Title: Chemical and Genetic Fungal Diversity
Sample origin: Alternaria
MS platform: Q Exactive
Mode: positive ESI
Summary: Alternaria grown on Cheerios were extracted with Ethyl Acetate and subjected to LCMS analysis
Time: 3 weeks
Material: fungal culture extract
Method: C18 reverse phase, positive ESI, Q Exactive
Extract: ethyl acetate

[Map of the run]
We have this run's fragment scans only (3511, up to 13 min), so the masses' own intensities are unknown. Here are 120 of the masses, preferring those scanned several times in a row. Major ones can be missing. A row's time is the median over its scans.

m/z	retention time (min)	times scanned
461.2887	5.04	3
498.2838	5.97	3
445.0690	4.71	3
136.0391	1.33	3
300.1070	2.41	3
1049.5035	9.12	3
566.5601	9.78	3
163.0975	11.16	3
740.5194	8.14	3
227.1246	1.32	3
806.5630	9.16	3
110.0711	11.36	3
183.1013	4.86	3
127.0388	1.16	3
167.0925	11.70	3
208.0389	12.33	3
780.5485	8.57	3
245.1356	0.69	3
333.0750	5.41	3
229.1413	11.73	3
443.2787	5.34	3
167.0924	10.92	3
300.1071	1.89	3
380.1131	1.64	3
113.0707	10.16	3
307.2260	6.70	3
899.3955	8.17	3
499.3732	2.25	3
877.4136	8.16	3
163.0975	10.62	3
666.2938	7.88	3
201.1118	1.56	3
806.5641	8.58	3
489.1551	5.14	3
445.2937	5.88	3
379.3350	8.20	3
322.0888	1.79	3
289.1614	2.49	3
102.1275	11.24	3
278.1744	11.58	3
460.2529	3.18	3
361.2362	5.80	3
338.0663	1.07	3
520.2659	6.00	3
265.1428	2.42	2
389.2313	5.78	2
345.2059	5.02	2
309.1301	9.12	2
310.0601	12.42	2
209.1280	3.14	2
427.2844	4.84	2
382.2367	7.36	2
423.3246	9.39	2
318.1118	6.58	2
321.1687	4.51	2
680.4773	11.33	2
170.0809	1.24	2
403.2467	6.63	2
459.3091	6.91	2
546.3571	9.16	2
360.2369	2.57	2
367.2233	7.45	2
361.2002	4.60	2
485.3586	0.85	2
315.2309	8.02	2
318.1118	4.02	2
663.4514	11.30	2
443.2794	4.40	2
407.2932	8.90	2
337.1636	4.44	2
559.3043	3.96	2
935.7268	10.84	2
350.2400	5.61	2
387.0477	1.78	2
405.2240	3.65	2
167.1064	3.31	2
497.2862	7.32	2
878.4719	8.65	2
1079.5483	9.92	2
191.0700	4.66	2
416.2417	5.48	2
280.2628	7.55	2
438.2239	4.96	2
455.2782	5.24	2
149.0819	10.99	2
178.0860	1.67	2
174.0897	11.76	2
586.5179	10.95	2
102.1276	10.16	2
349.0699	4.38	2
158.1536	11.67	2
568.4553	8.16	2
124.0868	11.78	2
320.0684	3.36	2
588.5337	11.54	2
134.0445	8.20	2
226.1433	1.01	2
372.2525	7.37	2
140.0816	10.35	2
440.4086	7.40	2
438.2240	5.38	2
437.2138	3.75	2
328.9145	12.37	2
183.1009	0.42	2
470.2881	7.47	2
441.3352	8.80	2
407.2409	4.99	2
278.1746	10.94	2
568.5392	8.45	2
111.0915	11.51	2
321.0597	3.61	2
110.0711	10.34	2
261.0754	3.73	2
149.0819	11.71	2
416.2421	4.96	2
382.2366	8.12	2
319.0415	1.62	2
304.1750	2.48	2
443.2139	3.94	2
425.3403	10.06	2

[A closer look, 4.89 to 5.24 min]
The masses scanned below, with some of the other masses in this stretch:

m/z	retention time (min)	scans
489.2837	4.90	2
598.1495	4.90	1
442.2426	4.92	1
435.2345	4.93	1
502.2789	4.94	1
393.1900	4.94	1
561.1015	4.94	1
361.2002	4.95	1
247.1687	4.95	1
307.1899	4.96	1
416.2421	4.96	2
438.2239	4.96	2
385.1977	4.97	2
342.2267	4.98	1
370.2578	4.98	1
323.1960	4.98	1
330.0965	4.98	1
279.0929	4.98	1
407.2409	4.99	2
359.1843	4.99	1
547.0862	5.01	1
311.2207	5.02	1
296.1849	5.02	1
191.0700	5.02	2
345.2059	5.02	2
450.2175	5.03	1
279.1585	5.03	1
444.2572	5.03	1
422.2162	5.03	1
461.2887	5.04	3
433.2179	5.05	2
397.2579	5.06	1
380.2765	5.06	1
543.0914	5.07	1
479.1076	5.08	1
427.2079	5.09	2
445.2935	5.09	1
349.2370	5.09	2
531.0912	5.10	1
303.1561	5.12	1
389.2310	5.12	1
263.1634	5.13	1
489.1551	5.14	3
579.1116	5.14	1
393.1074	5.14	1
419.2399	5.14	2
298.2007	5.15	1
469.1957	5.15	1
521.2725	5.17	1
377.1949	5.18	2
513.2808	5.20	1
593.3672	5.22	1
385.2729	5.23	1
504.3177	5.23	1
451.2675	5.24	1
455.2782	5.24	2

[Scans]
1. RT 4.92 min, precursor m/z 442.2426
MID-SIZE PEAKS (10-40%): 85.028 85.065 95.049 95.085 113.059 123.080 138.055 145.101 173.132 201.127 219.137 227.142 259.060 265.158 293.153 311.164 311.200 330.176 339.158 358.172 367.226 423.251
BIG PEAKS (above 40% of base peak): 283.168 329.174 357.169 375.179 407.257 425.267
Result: The ion is C22H36NO8+. (p = 0.97).
Peaks:
375.179 C21H27O6+
357.169 C21H25O5+
339.158 C21H23O4+
329.174 C20H25O4+
311.200 C21H27O2+
311.164 C20H23O3+
293.153 C20H21O2+
283.168 C19H23O2+
265.158 C19H21O+
227.142 C16H19O+
219.137 C14H19O2+
201.127 C14H17O+
173.132 C13H17+
145.101 C11H13+
123.080 C8H11O+
113.059 C6H9O2+
95.085 C7H11+
95.049 C6H7O+
85.065 C5H9O+
85.028 C4H5O2+

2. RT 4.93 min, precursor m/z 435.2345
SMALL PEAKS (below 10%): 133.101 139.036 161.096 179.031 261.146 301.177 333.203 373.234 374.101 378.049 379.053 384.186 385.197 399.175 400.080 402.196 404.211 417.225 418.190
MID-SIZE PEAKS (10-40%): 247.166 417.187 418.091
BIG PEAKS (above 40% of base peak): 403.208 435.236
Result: C22H36NaO7+; most likely C22H36O7 as [M+Na]+. No structure assigned. (p = 0.96).
Peaks:
435.236 C22H36NaO7+ precursor
417.225 C22H34NaO6+ (H2O lost)
403.208 C21H32NaO6+ (CH4O lost)
373.234 C21H34NaO4+ (CH2O3 lost)
301.177 C17H26NaO3+ (C5H10O4 lost)
261.146 C14H22NaO3+ (C8H14O4 lost)
247.166 C14H24NaO2+ (C8H12O5 lost)
179.031 C7H8NaO4+
139.036 C5H8NaO3+
133.101 C10H13+

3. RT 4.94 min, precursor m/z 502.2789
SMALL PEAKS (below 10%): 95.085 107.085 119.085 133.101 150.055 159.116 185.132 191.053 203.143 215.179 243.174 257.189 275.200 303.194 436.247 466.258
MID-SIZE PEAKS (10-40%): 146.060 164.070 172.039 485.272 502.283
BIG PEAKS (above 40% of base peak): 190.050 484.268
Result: The ion is C28H40NO7+. (p = 0.97).
Peaks:
502.283 C28H40NO7+ precursor
484.268 C28H38NO6+ (H2O lost)
466.258 C28H36NO5+ (2 H2O lost)
303.194 C19H27O3+ (C9H13NO4 lost)
275.200 C18H27O2+
257.189 C18H25O+
243.174 C17H23O+
215.179 C16H23+
203.143 C14H19O+
190.050 C10H8NO3+
185.132 C14H17+
172.039 C10H6NO2+
164.070 C9H10NO2+
159.116 C12H15+
150.055 C8H8NO2+
146.060 C9H8NO+
133.101 C10H13+
107.085 C8H11+

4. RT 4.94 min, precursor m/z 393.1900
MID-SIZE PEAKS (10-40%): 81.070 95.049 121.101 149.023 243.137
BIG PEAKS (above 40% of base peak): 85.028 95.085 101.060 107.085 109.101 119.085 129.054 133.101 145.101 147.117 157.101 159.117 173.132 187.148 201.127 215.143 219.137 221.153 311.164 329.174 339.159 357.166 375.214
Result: The ion is C21H29O7+. (p = 0.97).
Peaks:
339.159 C21H23O4+ (3 H2O lost)
329.174 C20H25O4+ (CH2O2 + H2O lost)
311.164 C20H23O3+
243.137 C16H19O2+ (C5H10O5 lost)
221.153 C14H21O2+ (C7H8O5 lost)
219.137 C14H19O2+ (C7H10O5 lost)
215.143 C15H19O+ (C6H10O6 lost)
201.127 C14H17O+ (C7H12O6 lost)
187.148 C14H19+
173.132 C13H17+
159.117 C12H15+
157.101 C12H13+
149.023 C8H5O3+
147.117 C11H15+
145.101 C11H13+
133.101 C10H13+
129.054 C6H9O3+
121.101 C9H13+
119.085 C9H11+
109.101 C8H13+
107.085 C8H11+
101.060 C5H9O2+
95.085 C7H11+
95.049 C6H7O+
85.028 C4H5O2+
81.070 C6H9+

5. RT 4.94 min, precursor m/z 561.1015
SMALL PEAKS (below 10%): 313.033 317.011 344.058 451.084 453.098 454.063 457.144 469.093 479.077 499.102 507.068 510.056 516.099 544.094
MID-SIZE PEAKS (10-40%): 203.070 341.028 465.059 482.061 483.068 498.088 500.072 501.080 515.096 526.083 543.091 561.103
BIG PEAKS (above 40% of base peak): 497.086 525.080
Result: C29H21O12+; most likely C29H20O12 as [M+H]+. No structure assigned. (p = 0.95).
Peaks:
561.103 C29H21O12+ precursor
543.091 C29H19O11+ (H2O lost)
525.080 C29H17O10+ (2 H2O lost)
515.096 C28H19O10+ (CH2O2 lost)
507.068 C29H15O9+ (3 H2O lost)
501.080 C27H17O10+ (C2H4O2 lost)
500.072 C27H16O10+•
499.102 C28H19O9+ (CH2O3 lost)
497.086 C28H17O9+ (CH2O2 + H2O lost)
482.061 C27H14O9+•
479.077 C28H15O8+
341.028 C17H9O8+
313.033 C16H9O7+
203.070 C12H11O3+

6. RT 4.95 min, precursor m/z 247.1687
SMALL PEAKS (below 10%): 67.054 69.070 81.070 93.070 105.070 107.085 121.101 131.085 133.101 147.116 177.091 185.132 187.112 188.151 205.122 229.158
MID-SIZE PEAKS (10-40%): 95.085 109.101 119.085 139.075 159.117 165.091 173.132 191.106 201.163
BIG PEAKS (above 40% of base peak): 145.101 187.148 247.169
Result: The ion is C16H23O2+. (p = 1.00).
Peaks:
247.169 C16H23O2+ precursor
229.158 C16H21O+ (H2O lost)
205.122 C13H17O2+ (C3H6 lost)
201.163 C15H21+ (CH2O2 lost)
191.106 C12H15O2+ (C4H8 lost)
187.148 C14H19+ (C2H4O2 lost)
185.132 C14H17+ (C2H6O2 lost)
177.091 C11H13O2+ (C5H10 lost)
173.132 C13H17+ (C3H6O2 lost)
165.091 C10H13O2+ (C6H10 lost)
159.117 C12H15+ (C4H8O2 lost)
147.116 C11H15+ (C5H8O2 lost)
145.101 C11H13+ (C5H10O2 lost)
139.075 C8H11O2+ (C8H12 lost)
133.101 C10H13+ (C6H10O2 lost)
131.085 C10H11+ (C6H12O2 lost)
121.101 C9H13+ (C7H10O2 lost)
119.085 C9H11+ (C7H12O2 lost)
109.101 C8H13+ (C8H10O2 lost)
107.085 C8H11+ (C8H12O2 lost)
105.070 C8H9+ (C8H14O2 lost)
95.085 C7H11+ (C9H12O2 lost)
93.070 C7H9+ (C9H14O2 lost)
81.070 C6H9+ (C10H14O2 lost)
69.070 C5H9+ (C11H14O2 lost)
67.054 C5H7+ (C11H16O2 lost)

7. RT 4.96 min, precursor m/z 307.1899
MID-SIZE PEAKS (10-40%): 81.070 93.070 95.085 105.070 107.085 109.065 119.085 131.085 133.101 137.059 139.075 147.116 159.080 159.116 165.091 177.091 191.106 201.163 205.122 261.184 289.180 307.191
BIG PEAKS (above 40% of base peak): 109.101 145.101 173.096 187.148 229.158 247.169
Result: The ion is C18H27O4+. (p = 1.00).
Peaks:
307.191 C18H27O4+ precursor
289.180 C18H25O3+ (H2O lost)
261.184 C17H25O2+ (CH2O2 lost)
247.169 C16H23O2+ (C2H4O2 lost)
229.158 C16H21O+ (C2H6O3 lost)
205.122 C13H17O2+ (C5H10O2 lost)
201.163 C15H21+ (C3H6O4 lost)
191.106 C12H15O2+ (C6H12O2 lost)
187.148 C14H19+ (C4H8O4 lost)
177.091 C11H13O2+ (C7H14O2 lost)
173.096 C12H13O+ (C6H14O3 lost)
165.091 C10H13O2+ (C8H14O2 lost)
159.116 C12H15+ (C6H12O4 lost)
159.080 C11H11O+ (C7H16O3 lost)
147.116 C11H15+ (C7H12O4 lost)
145.101 C11H13+ (C7H14O4 lost)
139.075 C8H11O2+ (C10H16O2 lost)
137.059 C8H9O2+ (C10H18O2 lost)
133.101 C10H13+ (C8H14O4 lost)
131.085 C10H11+ (C8H16O4 lost)
119.085 C9H11+ (C9H16O4 lost)
109.101 C8H13+ (C10H14O4 lost)
109.065 C7H9O+ (C11H18O3 lost)
107.085 C8H11+
105.070 C8H9+
95.085 C7H11+
93.070 C7H9+
81.070 C6H9+

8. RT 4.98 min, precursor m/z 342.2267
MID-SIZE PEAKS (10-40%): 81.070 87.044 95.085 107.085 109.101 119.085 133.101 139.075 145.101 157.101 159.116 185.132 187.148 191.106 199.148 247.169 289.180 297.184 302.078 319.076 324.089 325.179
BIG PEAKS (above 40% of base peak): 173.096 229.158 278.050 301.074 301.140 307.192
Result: C18H32NO5+; most likely C18H28O5 as [M+NH4]+. No structure assigned. (p = 0.97).
Peaks:
289.180 C18H25O3+ (2 H2O + NH3 lost)
247.169 C16H23O2+
229.158 C16H21O+
199.148 C15H19+
187.148 C14H19+
185.132 C14H17+
173.096 C12H13O+
159.116 C12H15+
157.101 C12H13+
145.101 C11H13+
139.075 C8H11O2+
133.101 C10H13+
119.085 C9H11+
109.101 C8H13+
107.085 C8H11+
95.085 C7H11+
87.044 C4H7O2+
81.070 C6H9+

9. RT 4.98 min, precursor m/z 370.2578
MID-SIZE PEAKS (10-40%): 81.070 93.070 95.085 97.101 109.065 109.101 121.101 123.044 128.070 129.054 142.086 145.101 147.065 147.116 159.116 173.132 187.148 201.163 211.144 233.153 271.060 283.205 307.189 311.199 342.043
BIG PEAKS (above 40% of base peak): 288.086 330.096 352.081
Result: Tentative composition C20H36NO5+.

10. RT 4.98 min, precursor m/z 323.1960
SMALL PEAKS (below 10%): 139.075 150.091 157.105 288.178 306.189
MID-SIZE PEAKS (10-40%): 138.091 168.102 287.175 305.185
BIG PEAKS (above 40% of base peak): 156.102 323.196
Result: Tentative composition C17H27N2O4+. (p = 0.82).
Peaks:
323.196 C17H27N2O4+ precursor
305.185 C17H25N2O3+ (H2O lost)
287.175 C17H23N2O2+ (2 H2O lost)
168.102 C9H14NO2+ (C8H13NO2 lost)
156.102 C8H14NO2+ (C9H13NO2 lost)
150.091 C9H12NO+ (C8H15NO3 lost)
138.091 C8H12NO+ (C9H15NO3 lost)

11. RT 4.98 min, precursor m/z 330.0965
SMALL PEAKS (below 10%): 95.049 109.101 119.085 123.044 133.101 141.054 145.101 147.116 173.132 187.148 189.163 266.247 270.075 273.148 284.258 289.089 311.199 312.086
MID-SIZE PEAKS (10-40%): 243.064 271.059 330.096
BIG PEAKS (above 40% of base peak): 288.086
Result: The ion is C17H16NO6+. (p = 0.99).
Peaks:
330.096 C17H16NO6+ precursor
312.086 C17H14NO5+ (H2O lost)
288.086 C15H14NO5+ (C2H2O lost)
271.059 C15H11O5+ (C2H5NO lost)
243.064 C14H11O4+ (C3H5NO2 lost)
145.101 C11H13+ (C6H3NO6 lost)
141.054 C7H9O3+ (C10H7NO3 lost)
123.044 C7H7O2+
95.049 C6H7O+

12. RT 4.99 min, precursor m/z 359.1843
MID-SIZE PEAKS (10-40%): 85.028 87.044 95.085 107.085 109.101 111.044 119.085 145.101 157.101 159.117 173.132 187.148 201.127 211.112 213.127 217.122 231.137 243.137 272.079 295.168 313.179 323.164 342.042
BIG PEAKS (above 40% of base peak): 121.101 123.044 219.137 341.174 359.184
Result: The ion is C21H27O5+. (p = 1.00).
Peaks:
359.184 C21H27O5+ precursor
341.174 C21H25O4+ (H2O lost)
323.164 C21H23O3+ (2 H2O lost)
313.179 C20H25O3+ (CH2O2 lost)
295.168 C20H23O2+ (CH2O2 + H2O lost)
243.137 C16H19O2+ (C5H8O3 lost)
231.137 C15H19O2+ (C6H8O3 lost)
219.137 C14H19O2+ (C7H8O3 lost)
217.122 C14H17O2+ (C7H10O3 lost)
213.127 C15H17O+ (C6H10O4 lost)
211.112 C15H15O+ (C6H12O4 lost)
201.127 C14H17O+ (C7H10O4 lost)
187.148 C14H19+ (C7H8O5 lost)
173.132 C13H17+ (C8H10O5 lost)
159.117 C12H15+
157.101 C12H13+
145.101 C11H13+
123.044 C7H7O2+
121.101 C9H13+
119.085 C9H11+
111.044 C6H7O2+
109.101 C8H13+
107.085 C8H11+
95.085 C7H11+
87.044 C4H7O2+
85.028 C4H5O2+

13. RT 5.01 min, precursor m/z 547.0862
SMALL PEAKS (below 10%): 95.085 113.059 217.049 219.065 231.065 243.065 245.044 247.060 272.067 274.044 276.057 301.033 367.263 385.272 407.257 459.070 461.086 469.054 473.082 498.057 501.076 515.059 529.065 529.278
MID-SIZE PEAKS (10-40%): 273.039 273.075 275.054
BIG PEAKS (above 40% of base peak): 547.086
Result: C28H19O12+; most likely C28H18O12 as [M+H]+. No structure assigned. (p = 0.91).
Peaks:
547.086 C28H19O12+ precursor
515.059 C27H15O11+ (CH4O lost)
498.057 C27H14O10+•
461.086 C25H17O9+ (C3H2O3 lost)
459.070 C25H15O9+ (C3H4O3 lost)
301.033 C15H9O7+
275.054 C14H11O6+
273.039 C14H9O6+
272.067 C15H12O5+•
247.060 C13H11O5+
245.044 C13H9O5+
243.065 C14H11O4+
231.065 C13H11O4+
219.065 C12H11O4+
217.049 C12H9O4+
Chance of each structure for C28H18O12 [M+H]+:
Verrulactone B, COc1cc(O)c2c(=O)oc3c(-c4c(O)c(O)cc5oc(=O)c6c(O)cc(OC)cc6c45)c(O)c(O)cc3c2c1, p=0.14
Ustilaginoidin C, O=c1cc(CO)oc2cc3c(-c4c(O)cc(O)c5c(O)c6c(=O)cc(CO)oc6cc45)c(O)cc(O)c3c(O)c12, p=0.05
something else, p=0.81

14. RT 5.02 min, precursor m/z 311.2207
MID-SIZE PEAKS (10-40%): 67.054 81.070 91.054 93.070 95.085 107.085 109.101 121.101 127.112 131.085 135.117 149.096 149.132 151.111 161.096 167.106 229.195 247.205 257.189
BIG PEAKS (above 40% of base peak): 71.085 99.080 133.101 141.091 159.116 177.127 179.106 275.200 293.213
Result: Level 3: related to FA 18:2;O, with +O -H2 (+13.9793 Da). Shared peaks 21, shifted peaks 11. Likely C18H30O4, observed as [M+H]+. The link is tentative.
Peaks:
275.200 C18H27O2+ (2 H2O lost)
257.189 C18H25O+ (3 H2O lost)
247.205 C17H27O+ (CH2O2 + H2O lost)
179.106 C11H15O2+ (C7H16O2 lost)
177.127 C12H17O+ (C6H14O3 lost)
167.106 C10H15O2+ (C8H16O2 lost)
161.096 C11H13O+
151.111 C10H15O+ (C8H16O3 lost)
149.132 C11H17+ (C7H14O4 lost)
149.096 C10H13O+ (C8H18O3 lost)
141.091 C8H13O2+ (C10H18O2 lost)
135.117 C10H15+ (C8H16O4 lost)
133.101 C10H13+ (C8H18O4 lost)
131.085 C10H11+
127.112 C8H15O+ (C10H16O3 lost)
121.101 C9H13+ (C9H18O4 lost)
109.101 C8H13+
107.085 C8H11+
99.080 C6H11O+
95.085 C7H11+
93.070 C7H9+
91.054 C7H7+
81.070 C6H9+
71.085 C5H11+
67.054 C5H7+

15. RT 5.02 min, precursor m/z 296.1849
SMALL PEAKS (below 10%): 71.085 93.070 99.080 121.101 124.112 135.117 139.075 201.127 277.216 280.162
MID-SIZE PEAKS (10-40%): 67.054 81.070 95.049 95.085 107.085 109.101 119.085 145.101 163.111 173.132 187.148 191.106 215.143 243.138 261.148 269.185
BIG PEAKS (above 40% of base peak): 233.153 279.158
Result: The ion is C16H26NO4+. (p = 1.00).
Peaks:
279.158 C16H23O4+ (NH3 lost)
261.148 C16H21O3+ (H2O + NH3 lost)
243.138 C16H19O2+ (2 H2O + NH3 lost)
233.153 C15H21O2+ (CH5NO2 lost)
215.143 C15H19O+
201.127 C14H17O+
191.106 C12H15O2+ (C4H11NO2 lost)
187.148 C14H19+ (C2H7NO4 lost)
173.132 C13H17+ (C3H9NO4 lost)
163.111 C11H15O+ (C5H11NO3 lost)
145.101 C11H13+ (C5H13NO4 lost)
139.075 C8H11O2+ (C8H15NO2 lost)
135.117 C10H15+ (C6H11NO4 lost)
121.101 C9H13+ (C7H13NO4 lost)
119.085 C9H11+ (C7H15NO4 lost)
109.101 C8H13+ (C8H13NO4 lost)
107.085 C8H11+ (C8H15NO4 lost)
99.080 C6H11O+ (C10H15NO3 lost)
95.085 C7H11+
95.049 C6H7O+
93.070 C7H9+
81.070 C6H9+
71.085 C5H11+
67.054 C5H7+

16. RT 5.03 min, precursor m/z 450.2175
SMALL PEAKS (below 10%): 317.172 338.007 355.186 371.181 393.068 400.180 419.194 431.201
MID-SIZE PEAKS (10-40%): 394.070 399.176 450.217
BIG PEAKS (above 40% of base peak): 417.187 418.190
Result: C22H34NaO8+; most likely C22H34O8 as [M+Na]+. No structure assigned. The selected precursor is its M+1 isotope peak. (p = 0.76)

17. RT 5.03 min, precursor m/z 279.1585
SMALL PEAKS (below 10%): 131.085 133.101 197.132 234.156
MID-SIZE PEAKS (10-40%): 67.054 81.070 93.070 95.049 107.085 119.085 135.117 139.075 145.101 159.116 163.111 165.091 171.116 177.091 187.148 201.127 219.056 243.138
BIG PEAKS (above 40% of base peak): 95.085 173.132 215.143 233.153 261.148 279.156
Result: The ion is C16H23O4+. (p = 1.00).
Peaks:
279.156 C16H23O4+ precursor
261.148 C16H21O3+ (H2O lost)
243.138 C16H19O2+ (2 H2O lost)
233.153 C15H21O2+ (CH2O2 lost)
215.143 C15H19O+ (CH2O2 + H2O lost)
201.127 C14H17O+ (C2H6O3 lost)
197.132 C15H17+
187.148 C14H19+ (C2H4O4 lost)
177.091 C11H13O2+ (C5H10O2 lost)
173.132 C13H17+ (C3H6O4 lost)
171.116 C13H15+ (C3H8O4 lost)
165.091 C10H13O2+ (C6H10O2 lost)
163.111 C11H15O+ (C5H8O3 lost)
159.116 C12H15+ (C4H8O4 lost)
145.101 C11H13+ (C5H10O4 lost)
139.075 C8H11O2+ (C8H12O2 lost)
135.117 C10H15+ (C6H8O4 lost)
133.101 C10H13+ (C6H10O4 lost)
131.085 C10H11+ (C6H12O4 lost)
119.085 C9H11+ (C7H12O4 lost)
107.085 C8H11+ (C8H12O4 lost)
95.085 C7H11+ (C9H12O4 lost)
95.049 C6H7O+ (C10H16O3 lost)
93.070 C7H9+ (C9H14O4 lost)
81.070 C6H9+ (C10H14O4 lost)
67.054 C5H7+

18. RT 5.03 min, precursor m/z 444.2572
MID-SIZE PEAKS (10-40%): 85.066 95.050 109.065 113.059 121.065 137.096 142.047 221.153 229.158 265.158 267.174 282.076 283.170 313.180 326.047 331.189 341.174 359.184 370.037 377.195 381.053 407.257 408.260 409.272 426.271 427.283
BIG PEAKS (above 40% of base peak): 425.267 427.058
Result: Tentative composition C22H38NO8+. A better scan would help confirm this.

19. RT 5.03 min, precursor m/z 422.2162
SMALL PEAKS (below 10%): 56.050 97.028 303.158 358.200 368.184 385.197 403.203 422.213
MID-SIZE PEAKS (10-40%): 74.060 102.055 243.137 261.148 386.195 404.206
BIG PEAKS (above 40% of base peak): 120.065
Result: C22H32NO7+; most likely C22H31NO7 as [M+H]+. No structure assigned. (p = 0.89).
Peaks:
422.213 C22H32NO7+ precursor
404.206 C22H30NO6+ (H2O lost)
386.195 C22H28NO5+ (2 H2O lost)
368.184 C22H26NO4+ (3 H2O lost)
303.158 C18H23O4+ (C4H9NO3 lost)
261.148 C16H21O3+ (C6H11NO4 lost)
243.137 C16H19O2+ (C6H13NO5 lost)
120.065 C4H10NO3+
102.055 C4H8NO2+
74.060 C3H8NO+
56.050 C3H6N+

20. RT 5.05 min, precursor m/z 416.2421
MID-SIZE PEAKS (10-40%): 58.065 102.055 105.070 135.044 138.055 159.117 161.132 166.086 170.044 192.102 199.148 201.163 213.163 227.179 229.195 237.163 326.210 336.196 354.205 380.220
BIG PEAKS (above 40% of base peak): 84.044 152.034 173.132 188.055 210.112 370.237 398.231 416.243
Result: C24H34NO5+; most likely C24H33NO5 as [M+H]+. No structure assigned. (p = 0.99).
Peaks:
416.243 C24H34NO5+ precursor
398.231 C24H32NO4+ (H2O lost)
380.220 C24H30NO3+ (2 H2O lost)
370.237 C23H32NO3+ (CH2O2 lost)
354.205 C22H28NO3+ (C2H6O2 lost)
336.196 C22H26NO2+
326.210 C21H28NO2+ (C3H6O3 lost)
237.163 C18H21+ (C6H13NO5 lost)
229.195 C17H25+ (C7H9NO5 lost)
227.179 C17H23+ (C7H11NO5 lost)
213.163 C16H21+
210.112 C11H16NO3+
201.163 C15H21+
199.148 C15H19+
192.102 C11H14NO2+
188.055 C7H10NO5+
173.132 C13H17+
170.044 C7H8NO4+
166.086 C9H12NO2+
161.132 C12H17+
159.117 C12H15+
152.034 C7H6NO3+
138.055 C7H8NO2+
135.044 C8H7O2+
105.070 C8H9+
102.055 C4H8NO2+
84.044 C4H6NO+
58.065 C3H8N+

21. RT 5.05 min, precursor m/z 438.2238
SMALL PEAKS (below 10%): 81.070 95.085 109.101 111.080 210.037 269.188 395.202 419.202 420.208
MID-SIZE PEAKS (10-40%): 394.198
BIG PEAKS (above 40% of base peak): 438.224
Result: Appears at about the same time as scan 20, and together they fit one molecule, C24H33NO5, as [M+H]+ there and [M+Na]+ here. So this ion is probably C24H33NNaO5+.
Peaks:
438.224 C24H33NNaO5+ precursor
394.198 C22H29NNaO4+ (C2H4O lost)
210.037 C7H9NNaO5+

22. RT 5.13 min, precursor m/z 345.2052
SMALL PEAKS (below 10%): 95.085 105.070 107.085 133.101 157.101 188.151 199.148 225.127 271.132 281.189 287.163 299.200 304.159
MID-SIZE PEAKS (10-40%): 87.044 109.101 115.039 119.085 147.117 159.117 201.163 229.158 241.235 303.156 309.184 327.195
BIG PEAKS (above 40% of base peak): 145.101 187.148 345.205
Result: The ion is C21H29O4+. (p = 1.00).
Peaks:
345.205 C21H29O4+ precursor
327.195 C21H27O3+ (H2O lost)
309.184 C21H25O2+ (2 H2O lost)
299.200 C20H27O2+ (CH2O2 lost)
287.163 C18H23O3+ (C3H6O lost)
281.189 C20H25O+ (CH2O2 + H2O lost)
271.132 C17H19O3+ (C4H10O lost)
229.158 C16H21O+ (C5H8O3 lost)
225.127 C16H17O+ (C5H12O3 lost)
201.163 C15H21+ (C6H8O4 lost)
199.148 C15H19+ (C6H10O4 lost)
187.148 C14H19+ (C7H10O4 lost)
159.117 C12H15+ (C9H14O4 lost)
157.101 C12H13+ (C9H16O4 lost)
147.117 C11H15+ (C10H14O4 lost)
145.101 C11H13+
133.101 C10H13+
119.085 C9H11+
115.039 C5H7O3+
109.101 C8H13+
107.085 C8H11+
105.070 C8H9+
95.085 C7H11+
87.044 C4H7O2+

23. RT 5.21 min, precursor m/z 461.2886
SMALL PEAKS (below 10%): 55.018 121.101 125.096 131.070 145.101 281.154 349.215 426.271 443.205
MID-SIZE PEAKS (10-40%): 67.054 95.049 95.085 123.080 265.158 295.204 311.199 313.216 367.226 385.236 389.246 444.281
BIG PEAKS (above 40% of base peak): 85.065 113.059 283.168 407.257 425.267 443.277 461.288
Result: The ion is C27H41O6+. (p = 1.00).
Peaks:
461.288 C27H41O6+ precursor
443.277 C27H39O5+ (H2O lost)
425.267 C27H37O4+ (2 H2O lost)
407.257 C27H35O3+ (3 H2O lost)
389.246 C27H33O2+
385.236 C24H33O4+ (C3H8O2 lost)
367.226 C24H31O3+
349.215 C24H29O2+
313.216 C21H29O2+ (C6H12O4 lost)
311.199 C21H27O2+ (C6H14O4 lost)
295.204 C21H27O+ (C6H14O5 lost)
283.168 C19H23O2+ (C8H18O4 lost)
145.101 C11H13+
131.070 C6H11O3+
125.096 C8H13O+
123.080 C8H11O+
121.101 C9H13+
113.059 C6H9O2+
95.085 C7H11+
95.049 C6H7O+
85.065 C5H9O+
67.054 C5H7+
55.018 C3H3O+

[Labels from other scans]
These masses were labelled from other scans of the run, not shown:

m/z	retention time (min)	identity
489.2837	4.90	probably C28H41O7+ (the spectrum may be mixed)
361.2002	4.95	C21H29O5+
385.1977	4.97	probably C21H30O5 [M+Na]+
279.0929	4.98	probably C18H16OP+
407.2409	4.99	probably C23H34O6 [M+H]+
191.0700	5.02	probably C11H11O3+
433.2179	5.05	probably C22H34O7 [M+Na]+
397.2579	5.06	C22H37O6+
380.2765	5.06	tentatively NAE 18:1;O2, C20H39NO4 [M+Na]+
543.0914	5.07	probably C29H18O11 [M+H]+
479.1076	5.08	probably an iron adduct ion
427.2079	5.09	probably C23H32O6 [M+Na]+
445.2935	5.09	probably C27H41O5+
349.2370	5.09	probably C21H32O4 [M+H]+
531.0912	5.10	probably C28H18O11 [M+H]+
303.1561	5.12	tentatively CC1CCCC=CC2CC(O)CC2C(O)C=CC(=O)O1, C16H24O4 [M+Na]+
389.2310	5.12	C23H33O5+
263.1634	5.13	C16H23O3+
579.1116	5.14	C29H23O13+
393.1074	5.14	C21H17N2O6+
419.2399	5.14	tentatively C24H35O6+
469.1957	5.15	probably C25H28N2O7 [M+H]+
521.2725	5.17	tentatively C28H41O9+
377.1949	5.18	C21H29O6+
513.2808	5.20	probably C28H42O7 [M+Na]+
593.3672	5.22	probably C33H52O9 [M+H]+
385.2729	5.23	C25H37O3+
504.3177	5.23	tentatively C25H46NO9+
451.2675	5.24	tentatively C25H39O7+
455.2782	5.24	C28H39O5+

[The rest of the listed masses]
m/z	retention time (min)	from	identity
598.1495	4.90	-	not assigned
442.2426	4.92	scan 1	C22H36NO8+
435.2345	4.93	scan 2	probably C22H36O7 [M+Na]+
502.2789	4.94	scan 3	C28H40NO7+
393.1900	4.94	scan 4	C21H29O7+
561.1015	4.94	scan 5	probably C29H20O12 [M+H]+
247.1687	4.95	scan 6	C16H23O2+
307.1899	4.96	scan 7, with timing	probably [M+H-H2O]+ of the molecule that gives 342.2267 (C18H28O5)
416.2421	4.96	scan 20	probably C24H33NO5 [M+H]+
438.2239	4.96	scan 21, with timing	probably [M+Na]+ of the molecule that gives 416.2421 (C24H33NO5)
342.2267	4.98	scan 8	probably C18H28O5 [M+NH4]+
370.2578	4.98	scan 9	tentatively C20H36NO5+
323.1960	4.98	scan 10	tentatively C17H27N2O4+
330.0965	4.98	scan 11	C17H16NO6+
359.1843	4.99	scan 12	C21H27O5+
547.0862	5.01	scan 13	probably C28H18O12 [M+H]+
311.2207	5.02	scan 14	probably C18H30O4 [M+H]+
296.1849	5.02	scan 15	C16H26NO4+
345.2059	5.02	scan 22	C21H29O4+
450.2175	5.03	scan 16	perhaps an isotope peak of C22H34NaO8+
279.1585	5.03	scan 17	C16H23O4+
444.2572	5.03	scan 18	tentatively C22H38NO8+
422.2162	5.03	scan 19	probably C22H31NO7 [M+H]+
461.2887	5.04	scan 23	C27H41O6+
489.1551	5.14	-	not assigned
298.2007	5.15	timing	probably [M+NH4]+ of the molecule that gives 303.1561 (tentatively CC1CCCC=CC2CC(O)CC2C(O)C=CC(=O)O1)

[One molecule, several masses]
- At 4.96 min, 2 masses probably come from one molecule, C24H33NO5: 416.2421 [M+H]+ and 438.2239 [M+Na]+.
- At 4.98 min, 2 masses probably come from one molecule, C18H28O5: 342.2267 [M+NH4]+ and 307.1899 [M+H-H2O]+.
- At 5.12 min, 2 masses probably come from one molecule, tentatively CC1CCCC=CC2CC(O)CC2C(O)C=CC(=O)O1 (C16H24O4): 303.1561 [M+Na]+ and 298.2007 [M+NH4]+.